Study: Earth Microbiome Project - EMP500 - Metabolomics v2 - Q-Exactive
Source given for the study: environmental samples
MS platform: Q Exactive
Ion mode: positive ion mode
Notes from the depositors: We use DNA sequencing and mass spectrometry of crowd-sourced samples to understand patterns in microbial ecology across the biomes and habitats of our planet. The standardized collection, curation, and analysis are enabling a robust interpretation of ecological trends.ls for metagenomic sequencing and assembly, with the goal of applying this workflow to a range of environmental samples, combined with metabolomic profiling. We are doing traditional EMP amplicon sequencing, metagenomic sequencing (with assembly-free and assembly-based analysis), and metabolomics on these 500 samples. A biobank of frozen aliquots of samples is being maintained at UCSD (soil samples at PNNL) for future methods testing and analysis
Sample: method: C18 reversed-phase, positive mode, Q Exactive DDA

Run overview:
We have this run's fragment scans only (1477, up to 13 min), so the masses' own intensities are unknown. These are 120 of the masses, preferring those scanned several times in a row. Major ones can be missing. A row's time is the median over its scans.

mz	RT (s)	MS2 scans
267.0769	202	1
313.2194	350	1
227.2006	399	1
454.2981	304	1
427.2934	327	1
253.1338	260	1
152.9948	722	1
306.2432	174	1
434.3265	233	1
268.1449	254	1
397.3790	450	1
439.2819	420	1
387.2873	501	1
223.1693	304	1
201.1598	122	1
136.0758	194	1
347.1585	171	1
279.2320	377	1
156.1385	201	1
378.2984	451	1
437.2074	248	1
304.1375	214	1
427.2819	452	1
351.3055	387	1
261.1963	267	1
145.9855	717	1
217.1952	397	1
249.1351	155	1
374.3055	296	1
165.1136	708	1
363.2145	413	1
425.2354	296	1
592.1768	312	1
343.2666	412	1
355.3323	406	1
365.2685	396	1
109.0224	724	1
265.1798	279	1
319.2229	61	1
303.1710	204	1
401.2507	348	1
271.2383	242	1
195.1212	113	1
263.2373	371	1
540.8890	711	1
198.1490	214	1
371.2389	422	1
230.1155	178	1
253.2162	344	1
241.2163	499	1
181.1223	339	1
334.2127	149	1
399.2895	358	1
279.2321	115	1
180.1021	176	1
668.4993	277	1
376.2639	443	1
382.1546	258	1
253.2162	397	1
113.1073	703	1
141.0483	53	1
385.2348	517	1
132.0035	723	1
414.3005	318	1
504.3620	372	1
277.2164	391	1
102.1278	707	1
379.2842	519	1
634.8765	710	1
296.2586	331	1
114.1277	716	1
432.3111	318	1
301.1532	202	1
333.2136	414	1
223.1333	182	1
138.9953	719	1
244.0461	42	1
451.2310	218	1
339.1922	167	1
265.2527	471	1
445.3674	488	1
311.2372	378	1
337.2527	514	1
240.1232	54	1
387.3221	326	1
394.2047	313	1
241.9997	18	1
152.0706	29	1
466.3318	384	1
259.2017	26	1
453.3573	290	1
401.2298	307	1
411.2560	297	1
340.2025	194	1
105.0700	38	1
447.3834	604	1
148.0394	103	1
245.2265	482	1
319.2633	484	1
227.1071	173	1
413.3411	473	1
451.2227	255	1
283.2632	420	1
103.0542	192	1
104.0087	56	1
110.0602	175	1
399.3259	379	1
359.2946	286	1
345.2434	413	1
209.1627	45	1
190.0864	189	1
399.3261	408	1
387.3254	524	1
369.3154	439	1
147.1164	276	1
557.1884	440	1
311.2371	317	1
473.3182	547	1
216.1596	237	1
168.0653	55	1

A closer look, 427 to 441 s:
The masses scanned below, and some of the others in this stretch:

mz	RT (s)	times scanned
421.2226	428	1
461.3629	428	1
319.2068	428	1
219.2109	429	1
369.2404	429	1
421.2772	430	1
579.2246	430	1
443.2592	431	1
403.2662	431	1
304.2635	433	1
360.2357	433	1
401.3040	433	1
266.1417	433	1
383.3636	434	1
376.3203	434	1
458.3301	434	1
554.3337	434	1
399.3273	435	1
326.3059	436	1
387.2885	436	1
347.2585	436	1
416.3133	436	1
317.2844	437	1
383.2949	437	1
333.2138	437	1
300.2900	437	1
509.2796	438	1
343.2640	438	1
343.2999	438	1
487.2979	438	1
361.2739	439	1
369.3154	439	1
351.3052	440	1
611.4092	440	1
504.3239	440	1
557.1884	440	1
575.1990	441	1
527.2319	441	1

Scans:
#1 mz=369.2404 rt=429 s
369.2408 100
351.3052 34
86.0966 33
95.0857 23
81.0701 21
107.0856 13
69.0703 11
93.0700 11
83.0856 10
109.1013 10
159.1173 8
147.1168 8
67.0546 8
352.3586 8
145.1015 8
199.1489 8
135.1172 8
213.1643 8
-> By mass alone: 159.1173 C12H15+, 145.1015 C11H13+, 109.1013 C8H13+, 107.0856 C8H11+, 95.0857 C7H11+, 93.0700 C7H9+, 86.0966 C5H12N+, 83.0856 C6H11+, 81.0701 C6H9+, 69.0703 C5H9+, 67.0546 C5H7+. Commonly read as 86.0966 (leucine or isoleucine immonium), though other structures fit.

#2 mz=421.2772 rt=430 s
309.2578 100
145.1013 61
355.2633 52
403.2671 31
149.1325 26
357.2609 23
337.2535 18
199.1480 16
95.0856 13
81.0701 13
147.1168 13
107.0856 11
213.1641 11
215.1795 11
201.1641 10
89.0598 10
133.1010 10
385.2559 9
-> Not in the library, but it fragments like methyl (3alpha)-3-hydroxy-12-oxocholan-24-oate (COC(=O)CCC(C)C1CCC2C3CCC4CC(O)CCC4(C)C3CC(=O)C12C) offset by +15.9772 = +S -O. Formula C25H40O3S, [M+H]+. The formula is firmer than the structure.
Peaks: 81.0701 C6H9+; 95.0856 C7H11+; 107.0856 C8H11+; 145.1013 C11H13+; 149.1325 C11H17+; 199.1480 C15H19+; 201.1641 C15H21+; 213.1641 C16H21+; 215.1795 C16H23+; 309.2578 C23H33+; 337.2535 C24H33O+; 355.2633 C24H35O2+; 385.2559 C25H37OS+; 403.2671 C25H39O2S+

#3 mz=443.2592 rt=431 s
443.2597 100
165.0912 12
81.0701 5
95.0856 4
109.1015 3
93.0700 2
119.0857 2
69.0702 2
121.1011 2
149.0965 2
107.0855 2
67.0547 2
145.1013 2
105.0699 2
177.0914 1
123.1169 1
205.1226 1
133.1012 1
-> Elutes with scan 2, and together they fit one molecule, C25H40O3S, as [M+H]+ there and [M+Na]+ here. From this scan alone: Candidate ion formulas, none certain: C30H35O3+, score 0.35. By mass alone: 165.0912 C10H13O2+, 149.0965 C10H13O+, 145.1013 C11H13+, 123.1169 C9H15+, 119.0857 C9H11+, 109.1015 C8H13+, 107.0855 C8H11+, 105.0699 C8H9+, 95.0856 C7H11+, 93.0700 C7H9+, 81.0701 C6H9+, 69.0702 C5H9+, 67.0547 C5H7+.

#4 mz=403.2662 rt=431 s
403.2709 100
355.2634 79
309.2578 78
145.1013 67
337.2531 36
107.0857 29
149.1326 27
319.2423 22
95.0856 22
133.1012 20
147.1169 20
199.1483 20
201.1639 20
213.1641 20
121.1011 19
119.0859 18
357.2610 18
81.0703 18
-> Appears at about the same time as scan 2, and the two masses fit one molecule, C25H40O3S, as [M+H]+ there and [M+H-H2O]+ here. Going by this scan only: Candidate ion formulas, none certain: C25H39O2S+, score 0.88. Under C25H39O2S+: assigned ions: 357.2610 C24H37S+, 355.2634 C24H35O2+, 337.2531 C24H33O+, 319.2423 C24H31+, 309.2578 C23H33+, 213.1641 C16H21+, 201.1639 C15H21+, 199.1483 C15H19+, 149.1326 C11H17+, 145.1013 C11H13+, 119.0859 C9H11+, 107.0857 C8H11+, 95.0856 C7H11+, 81.0703 C6H9+. Neutral losses: CH2O2 to 357.2610, CH4S to 355.2634.

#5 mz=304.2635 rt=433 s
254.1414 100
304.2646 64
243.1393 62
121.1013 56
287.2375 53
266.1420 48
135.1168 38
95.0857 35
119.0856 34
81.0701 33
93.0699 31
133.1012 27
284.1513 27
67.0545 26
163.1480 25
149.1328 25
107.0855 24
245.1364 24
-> The ion is C20H34NO+.
Peaks: 67.0545 C5H7+; 81.0701 C6H9+; 93.0699 C7H9+; 95.0857 C7H11+; 107.0855 C8H11+; 119.0856 C9H11+; 149.1328 C11H17+; 163.1480 C12H19+; 287.2375 C20H31O+; 304.2646 precursor

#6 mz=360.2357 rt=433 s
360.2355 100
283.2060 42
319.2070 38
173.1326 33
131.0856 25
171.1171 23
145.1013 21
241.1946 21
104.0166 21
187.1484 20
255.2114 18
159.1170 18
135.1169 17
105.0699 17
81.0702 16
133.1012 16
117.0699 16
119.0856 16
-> By mass alone: 173.1326 C13H17+, 171.1171 C13H15+, 159.1170 C12H15+, 145.1013 C11H13+, 131.0856 C10H11+, 119.0856 C9H11+, 117.0699 C9H9+, 105.0699 C8H9+, 81.0702 C6H9+.

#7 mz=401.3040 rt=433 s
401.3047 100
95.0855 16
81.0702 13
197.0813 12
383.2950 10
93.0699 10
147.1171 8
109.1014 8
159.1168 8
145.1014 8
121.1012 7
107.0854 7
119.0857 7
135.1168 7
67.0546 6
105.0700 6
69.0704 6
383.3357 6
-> The ion is C26H41O3+.
Chance of each structure: Inecalcitol, CC(CC#CC(C)(C)O)C1CCC2C(=CC=C3CC(O)CC(O)C3)CCCC21C as [M+H]+, p=0.11; Dihomoavicholic acid, CC(CCCCC(=O)O)C1C(O)CC2C3C(O)CC4CC(O)CCC4(C)C3CCC21C as [M+H-2H2O]+, p=0.06; CC(CCCCC(=O)O)C1CCC2C3C(O)C(O)C4CC(O)CCC4(C)C3CCC12C as [M+H-2H2O]+, p=0.05; not listed, p=0.78
Peaks: 67.0546 C5H7+; 69.0704 C5H9+; 81.0702 C6H9+; 93.0699 C7H9+; 95.0855 C7H11+; 105.0700 C8H9+; 107.0854 C8H11+; 109.1014 C8H13+; 119.0857 C9H11+; 145.1014 C11H13+; 159.1168 C12H15+; 383.2950 C26H39O2+; 401.3047 precursor

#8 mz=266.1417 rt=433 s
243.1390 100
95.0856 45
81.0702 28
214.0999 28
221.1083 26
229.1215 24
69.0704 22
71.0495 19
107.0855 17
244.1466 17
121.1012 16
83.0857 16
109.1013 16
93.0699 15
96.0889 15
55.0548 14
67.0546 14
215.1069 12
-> By mass alone: 109.1013 C8H13+, 107.0855 C8H11+, 95.0856 C7H11+, 93.0699 C7H9+, 83.0857 C6H11+, 81.0702 C6H9+, 71.0495 C4H7O+, 69.0704 C5H9+, 67.0546 C5H7+.

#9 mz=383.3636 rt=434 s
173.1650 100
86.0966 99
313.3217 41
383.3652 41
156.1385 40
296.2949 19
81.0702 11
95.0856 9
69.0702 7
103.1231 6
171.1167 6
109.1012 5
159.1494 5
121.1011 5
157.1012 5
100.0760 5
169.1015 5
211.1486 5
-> Candidate ion formulas, none certain: C23H47N2O2+, score 0.72. The first would be C23H46N2O2 as [M+H]+. Under C23H47N2O2+: peaks explained: 313.3217 C19H41N2O+, 296.2949 C19H38NO+, 173.1650 C9H21N2O+, 171.1167 C13H15+, 159.1494 C8H19N2O+, 157.1012 C12H13+, 156.1385 C9H18NO+, 109.1012 C8H13+, 103.1231 C5H15N2+, 100.0760 C5H10NO+, 95.0856 C7H11+, 86.0966 C5H12N+, 81.0702 C6H9+, 69.0702 C5H9+.

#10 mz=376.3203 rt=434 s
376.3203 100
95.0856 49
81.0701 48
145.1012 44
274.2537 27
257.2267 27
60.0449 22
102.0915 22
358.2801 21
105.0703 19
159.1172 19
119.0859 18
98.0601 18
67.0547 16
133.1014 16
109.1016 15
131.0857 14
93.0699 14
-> Ion formula probably C24H42NO2+.
Peaks: 60.0449 C2H6NO+; 67.0547 C5H7+; 81.0701 C6H9+; 93.0699 C7H9+; 95.0856 C7H11+; 98.0601 C5H8NO+; 102.0915 C5H12NO+; 105.0703 C8H9+; 109.1016 C8H13+; 119.0859 C9H11+; 131.0857 C10H11+; 145.1012 C11H13+; 159.1172 C12H15+; 257.2267 C19H29+; 274.2537 C19H32N+; 376.3203 precursor

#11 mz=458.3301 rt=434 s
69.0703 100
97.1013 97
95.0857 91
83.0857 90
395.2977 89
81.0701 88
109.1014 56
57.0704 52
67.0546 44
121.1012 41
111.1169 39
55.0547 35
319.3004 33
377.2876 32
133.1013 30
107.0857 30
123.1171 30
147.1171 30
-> Ion formula probably C25H48NO4S+.
Peaks: 55.0547 C4H7+; 57.0704 C4H9+; 67.0546 C5H7+; 69.0703 C5H9+; 81.0701 C6H9+; 83.0857 C6H11+; 95.0857 C7H11+; 97.1013 C7H13+; 107.0857 C8H11+; 109.1014 C8H13+; 111.1169 C8H15+; 123.1171 C9H15+; 319.3004 C22H39O+; 377.2876 C24H41OS+; 395.2977 C24H43O2S+

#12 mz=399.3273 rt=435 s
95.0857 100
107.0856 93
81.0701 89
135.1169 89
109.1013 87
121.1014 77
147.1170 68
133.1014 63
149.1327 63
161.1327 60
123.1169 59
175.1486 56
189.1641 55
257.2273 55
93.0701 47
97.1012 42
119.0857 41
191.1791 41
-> By mass alone: 161.1327 C12H17+, 149.1327 C11H17+, 123.1169 C9H15+, 119.0857 C9H11+, 109.1013 C8H13+, 107.0856 C8H11+, 97.1012 C7H13+, 95.0857 C7H11+, 93.0701 C7H9+, 81.0701 C6H9+.

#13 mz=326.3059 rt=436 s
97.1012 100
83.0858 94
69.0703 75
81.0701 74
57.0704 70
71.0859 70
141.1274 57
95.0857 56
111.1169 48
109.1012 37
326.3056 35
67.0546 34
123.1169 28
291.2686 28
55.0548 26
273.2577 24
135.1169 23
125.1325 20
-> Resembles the [M+H]+ spectrum of FA 18:1 amide (m/z 282.2791); the precursor differs by +C2H4O. Ion C20H40NO2+, neutral C20H39NO2. The formula is firmer than the structure.
Peaks: 55.0548 C4H7+; 57.0704 C4H9+; 67.0546 C5H7+; 69.0703 C5H9+; 71.0859 C5H11+; 81.0701 C6H9+; 83.0858 C6H11+; 95.0857 C7H11+; 97.1012 C7H13+; 109.1012 C8H13+; 111.1169 C8H15+; 123.1169 C9H15+; 125.1325 C9H17+; 141.1274 C9H17O+; 291.2686 C20H35O+; 326.3056 precursor

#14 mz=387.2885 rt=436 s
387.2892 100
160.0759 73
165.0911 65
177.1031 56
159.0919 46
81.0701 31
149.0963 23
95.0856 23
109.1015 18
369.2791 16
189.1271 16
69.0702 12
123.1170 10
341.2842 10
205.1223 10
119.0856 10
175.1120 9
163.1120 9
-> By mass alone: 165.0911 C10H13O2+, 163.1120 C11H15O+, 159.0919 C10H11N2+, 149.0963 C10H13O+, 123.1170 C9H15+, 119.0856 C9H11+, 109.1015 C8H13+, 95.0856 C7H11+, 81.0701 C6H9+, 69.0702 C5H9+. Commonly read as 159.0919 (tryptophan immonium), though other structures fit.

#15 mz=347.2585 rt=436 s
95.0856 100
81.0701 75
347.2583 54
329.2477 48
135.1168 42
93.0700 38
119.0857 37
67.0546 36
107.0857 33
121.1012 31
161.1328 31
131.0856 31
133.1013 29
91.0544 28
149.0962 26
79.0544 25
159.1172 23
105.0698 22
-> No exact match. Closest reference: Dihydrotestosterone, CC12CCC3C(CCC4CC(=O)CCC43C)C1CCC2O ([M+H]+ 291.2319), shifted by +56.0262 (+C3H4O). Likely C22H34O3, observed as [M+H]+. The formula is firmer than the structure.
Peaks: 67.0546 C5H7+; 79.0544 C6H7+; 81.0701 C6H9+; 91.0544 C7H7+; 93.0700 C7H9+; 95.0856 C7H11+; 105.0698 C8H9+; 107.0857 C8H11+; 119.0857 C9H11+; 131.0856 C10H11+; 149.0962 C10H13O+; 159.1172 C12H15+; 161.1328 C12H17+; 329.2477 C22H33O2+; 347.2583 precursor

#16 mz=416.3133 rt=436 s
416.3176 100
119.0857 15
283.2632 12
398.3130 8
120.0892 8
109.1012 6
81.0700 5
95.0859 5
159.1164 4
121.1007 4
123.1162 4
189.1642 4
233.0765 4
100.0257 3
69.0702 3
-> By mass alone: 159.1164 C12H15+, 119.0857 C9H11+, 109.1012 C8H13+, 95.0859 C7H11+, 81.0700 C6H9+, 69.0702 C5H9+.

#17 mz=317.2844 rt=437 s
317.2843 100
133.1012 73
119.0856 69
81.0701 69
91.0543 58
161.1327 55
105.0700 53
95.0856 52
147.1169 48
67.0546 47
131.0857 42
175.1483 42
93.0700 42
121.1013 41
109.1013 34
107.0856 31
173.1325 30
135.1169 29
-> The ion is C22H37O+.
Peaks: 67.0546 C5H7+; 81.0701 C6H9+; 91.0543 C7H7+; 93.0700 C7H9+; 95.0856 C7H11+; 105.0700 C8H9+; 107.0856 C8H11+; 109.1013 C8H13+; 119.0856 C9H11+; 131.0857 C10H11+; 161.1327 C12H17+; 173.1325 C13H17+; 175.1483 C13H19+; 317.2843 precursor

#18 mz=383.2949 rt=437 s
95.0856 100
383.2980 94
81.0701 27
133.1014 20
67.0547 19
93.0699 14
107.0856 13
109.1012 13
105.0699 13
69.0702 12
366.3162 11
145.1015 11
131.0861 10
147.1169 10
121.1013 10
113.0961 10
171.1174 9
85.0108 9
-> Candidate ion formulas, none certain: C26H39O2+, score 0.89. Under C26H39O2+: assigned product ions: 171.1174 C13H15+, 145.1015 C11H13+, 131.0861 C10H11+, 113.0961 C7H13O+, 109.1012 C8H13+, 107.0856 C8H11+, 105.0699 C8H9+, 95.0856 C7H11+, 93.0699 C7H9+, 81.0701 C6H9+, 69.0702 C5H9+, 67.0547 C5H7+.

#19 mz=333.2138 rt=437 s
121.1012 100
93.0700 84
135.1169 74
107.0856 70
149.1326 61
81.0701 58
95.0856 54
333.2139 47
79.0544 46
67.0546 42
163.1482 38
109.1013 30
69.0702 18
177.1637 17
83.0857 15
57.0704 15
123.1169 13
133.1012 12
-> By mass alone: 163.1482 C12H19+, 149.1326 C11H17+, 123.1169 C9H15+, 109.1013 C8H13+, 107.0856 C8H11+, 95.0856 C7H11+, 93.0700 C7H9+, 83.0857 C6H11+, 81.0701 C6H9+, 79.0544 C6H7+, 69.0702 C5H9+, 67.0546 C5H7+, 57.0704 C4H9+.

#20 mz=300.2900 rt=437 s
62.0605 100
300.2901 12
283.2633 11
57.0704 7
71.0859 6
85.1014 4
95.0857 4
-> Level 2: Palmitoylethanolamide | C18H37NO2 | [M+H]+ | CCCCCCCCCCCCCCCC(=O)NCCO The spectrum does not place double bonds or branches.
Peaks: 57.0704 C4H9+; 62.0605 C2H8NO+; 71.0859 C5H11+; 85.1014 C6H13+; 95.0857 C7H11+; 283.2633 C18H35O2+; 300.2901 precursor

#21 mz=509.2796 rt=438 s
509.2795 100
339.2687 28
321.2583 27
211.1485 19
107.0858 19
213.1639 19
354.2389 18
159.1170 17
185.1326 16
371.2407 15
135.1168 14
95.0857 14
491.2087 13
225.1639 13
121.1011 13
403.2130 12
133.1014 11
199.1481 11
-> C29H43NaO4P+; most likely C29H43O4P as [M+Na]+. No structure assigned. Class: Organic phosphoric acids and derivatives. Another ion of the same compound would help confirm this.
Peaks: 95.0857 C7H11+; 107.0858 C8H11+; 159.1170 C12H15+; 185.1326 C14H17+; 199.1481 C15H19+; 211.1485 C16H19+; 213.1639 C16H21+; 225.1639 C17H21+; 321.2583 C24H33+; 339.2687 C24H35O+; 509.2795 precursor

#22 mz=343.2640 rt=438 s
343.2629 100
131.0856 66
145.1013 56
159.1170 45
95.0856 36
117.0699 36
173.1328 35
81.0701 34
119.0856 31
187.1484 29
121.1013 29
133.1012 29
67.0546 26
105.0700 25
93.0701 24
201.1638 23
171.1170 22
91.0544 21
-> The ion is C23H35O2+.
Peaks: 67.0546 C5H7+; 81.0701 C6H9+; 91.0544 C7H7+; 93.0701 C7H9+; 95.0856 C7H11+; 105.0700 C8H9+; 117.0699 C9H9+; 119.0856 C9H11+; 131.0856 C10H11+; 145.1013 C11H13+; 159.1170 C12H15+; 171.1170 C13H15+; 173.1328 C13H17+; 187.1484 C14H19+; 201.1638 C15H21+; 343.2629 precursor

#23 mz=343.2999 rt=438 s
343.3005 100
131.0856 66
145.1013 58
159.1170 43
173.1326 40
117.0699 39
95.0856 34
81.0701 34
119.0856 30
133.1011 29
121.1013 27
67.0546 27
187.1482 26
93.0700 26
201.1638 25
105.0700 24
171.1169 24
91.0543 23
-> The ion is C24H39O+.
Peaks: 67.0546 C5H7+; 81.0701 C6H9+; 91.0543 C7H7+; 93.0700 C7H9+; 95.0856 C7H11+; 105.0700 C8H9+; 117.0699 C9H9+; 119.0856 C9H11+; 131.0856 C10H11+; 145.1013 C11H13+; 159.1170 C12H15+; 171.1169 C13H15+; 173.1326 C13H17+; 187.1482 C14H19+; 201.1638 C15H21+; 343.3005 precursor

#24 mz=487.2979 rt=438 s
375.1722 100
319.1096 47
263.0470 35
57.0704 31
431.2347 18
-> Appears at about the same time as scan 21, and the two masses fit one molecule, C29H43O4P, as [M+Na]+ there and [M+H]+ here. [M+H]+ of C29H43O4P; best candidate, uncertain: CC(C)(C)c1cc2c(c(C(C)(C)C)c1)OP(=O)(O)Oc1c(cc(C(C)(C)C)cc1C(C)(C)C)C2.
Chance of each structure for C29H43O4P [M+H]+: CC(C)(C)c1cc2c(c(C(C)(C)C)c1)OP(=O)(O)Oc1c(cc(C(C)(C)C)cc1C(C)(C)C)C2, p=0.54; CC(C)(C)c1ccc2c(C(C)(C)C)c1Cc1c(C(C)(C)C)ccc(c1C(C)(C)C)OP(=O)(O)O2, p=0.04; COP1(=O)Oc2c(cc(C(C)(C)C)cc2C(C)(C)C)-c2cc(C(C)(C)C)cc(C(C)(C)C)c2O1, p=0.04; CC(C)(C)c1cc2c(c(C(C)(C)C)c1)Cc1c(cc(C(C)(C)C)cc1C(C)(C)C)OP(=O)(O)O2, p=0.04; not listed, p=0.34
Peaks: 57.0704 C4H9+; 263.0470 C13H12O4P+; 319.1096 C17H20O4P+; 375.1722 C21H28O4P+; 431.2347 C25H36O4P+

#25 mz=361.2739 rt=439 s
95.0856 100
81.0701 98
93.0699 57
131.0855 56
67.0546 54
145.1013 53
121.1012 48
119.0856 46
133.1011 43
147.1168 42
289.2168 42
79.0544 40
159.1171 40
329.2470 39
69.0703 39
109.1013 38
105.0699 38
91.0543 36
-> The ion is C23H37O3+.
Peaks: 67.0546 C5H7+; 69.0703 C5H9+; 79.0544 C6H7+; 81.0701 C6H9+; 91.0543 C7H7+; 93.0699 C7H9+; 95.0856 C7H11+; 105.0699 C8H9+; 109.1013 C8H13+; 119.0856 C9H11+; 131.0855 C10H11+; 145.1013 C11H13+; 159.1171 C12H15+; 289.2168 C19H29O2+; 329.2470 C22H33O2+

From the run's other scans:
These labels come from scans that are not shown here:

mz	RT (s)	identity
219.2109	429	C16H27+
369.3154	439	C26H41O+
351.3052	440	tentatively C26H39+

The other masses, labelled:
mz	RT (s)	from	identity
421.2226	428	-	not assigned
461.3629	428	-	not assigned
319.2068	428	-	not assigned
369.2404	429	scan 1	not assigned
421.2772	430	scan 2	probably C25H40O3S [M+H]+
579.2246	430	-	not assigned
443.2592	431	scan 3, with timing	probably [M+Na]+ of the molecule that gives 421.2772 (C25H40O3S)
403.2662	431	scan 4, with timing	probably [M+H-H2O]+ of the molecule that gives 421.2772 (C25H40O3S)
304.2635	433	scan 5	C20H34NO+
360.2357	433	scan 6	not assigned
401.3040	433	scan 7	C26H41O3+
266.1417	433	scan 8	not assigned
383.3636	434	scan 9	not assigned
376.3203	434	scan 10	tentatively C24H42NO2+
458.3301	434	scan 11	tentatively C25H48NO4S+
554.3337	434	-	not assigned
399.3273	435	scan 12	not assigned
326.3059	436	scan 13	probably C20H39NO2 [M+H]+
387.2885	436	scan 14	not assigned
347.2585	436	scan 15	probably C22H34O3 [M+H]+
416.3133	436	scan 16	not assigned
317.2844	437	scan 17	C22H37O+
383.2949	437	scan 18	not assigned
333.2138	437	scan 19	not assigned
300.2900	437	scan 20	putatively Palmitoylethanolamide or an isomer, C18H37NO2 [M+H]+
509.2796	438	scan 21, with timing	probably [M+Na]+ of the molecule that gives 487.2979 (C29H43O4P), usually a lab contaminant
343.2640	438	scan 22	C23H35O2+
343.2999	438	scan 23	C24H39O+
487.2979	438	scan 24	tentatively CC(C)(C)c1cc2c(c(C(C)(C)C)c1)OP(=O)(O)Oc1c(cc(C(C)(C)C)cc1C(C)(C)C)C2, C29H43O4P [M+H]+, usually a lab contaminant
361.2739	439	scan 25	C23H37O3+
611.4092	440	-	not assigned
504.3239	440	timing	probably [M+NH4]+ of the molecule that gives 487.2979 (C29H43O4P), usually a lab contaminant
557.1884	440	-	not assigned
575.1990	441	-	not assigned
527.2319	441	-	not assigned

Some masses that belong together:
- At 430 s, 3 masses probably come from one molecule, C25H40O3S: 421.2772 [M+H]+, 443.2592 [M+Na]+ and 403.2662 [M+H-H2O]+.
- At 438 s, 3 masses probably come from one molecule, tentatively CC(C)(C)c1cc2c(c(C(C)(C)C)c1)OP(=O)(O)Oc1c(cc(C(C)(C)C)cc1C(C)(C)C)C2 (C29H43O4P), usually a lab contaminant: 487.2979 [M+H]+, 509.2796 [M+Na]+ and 504.3239 [M+NH4]+.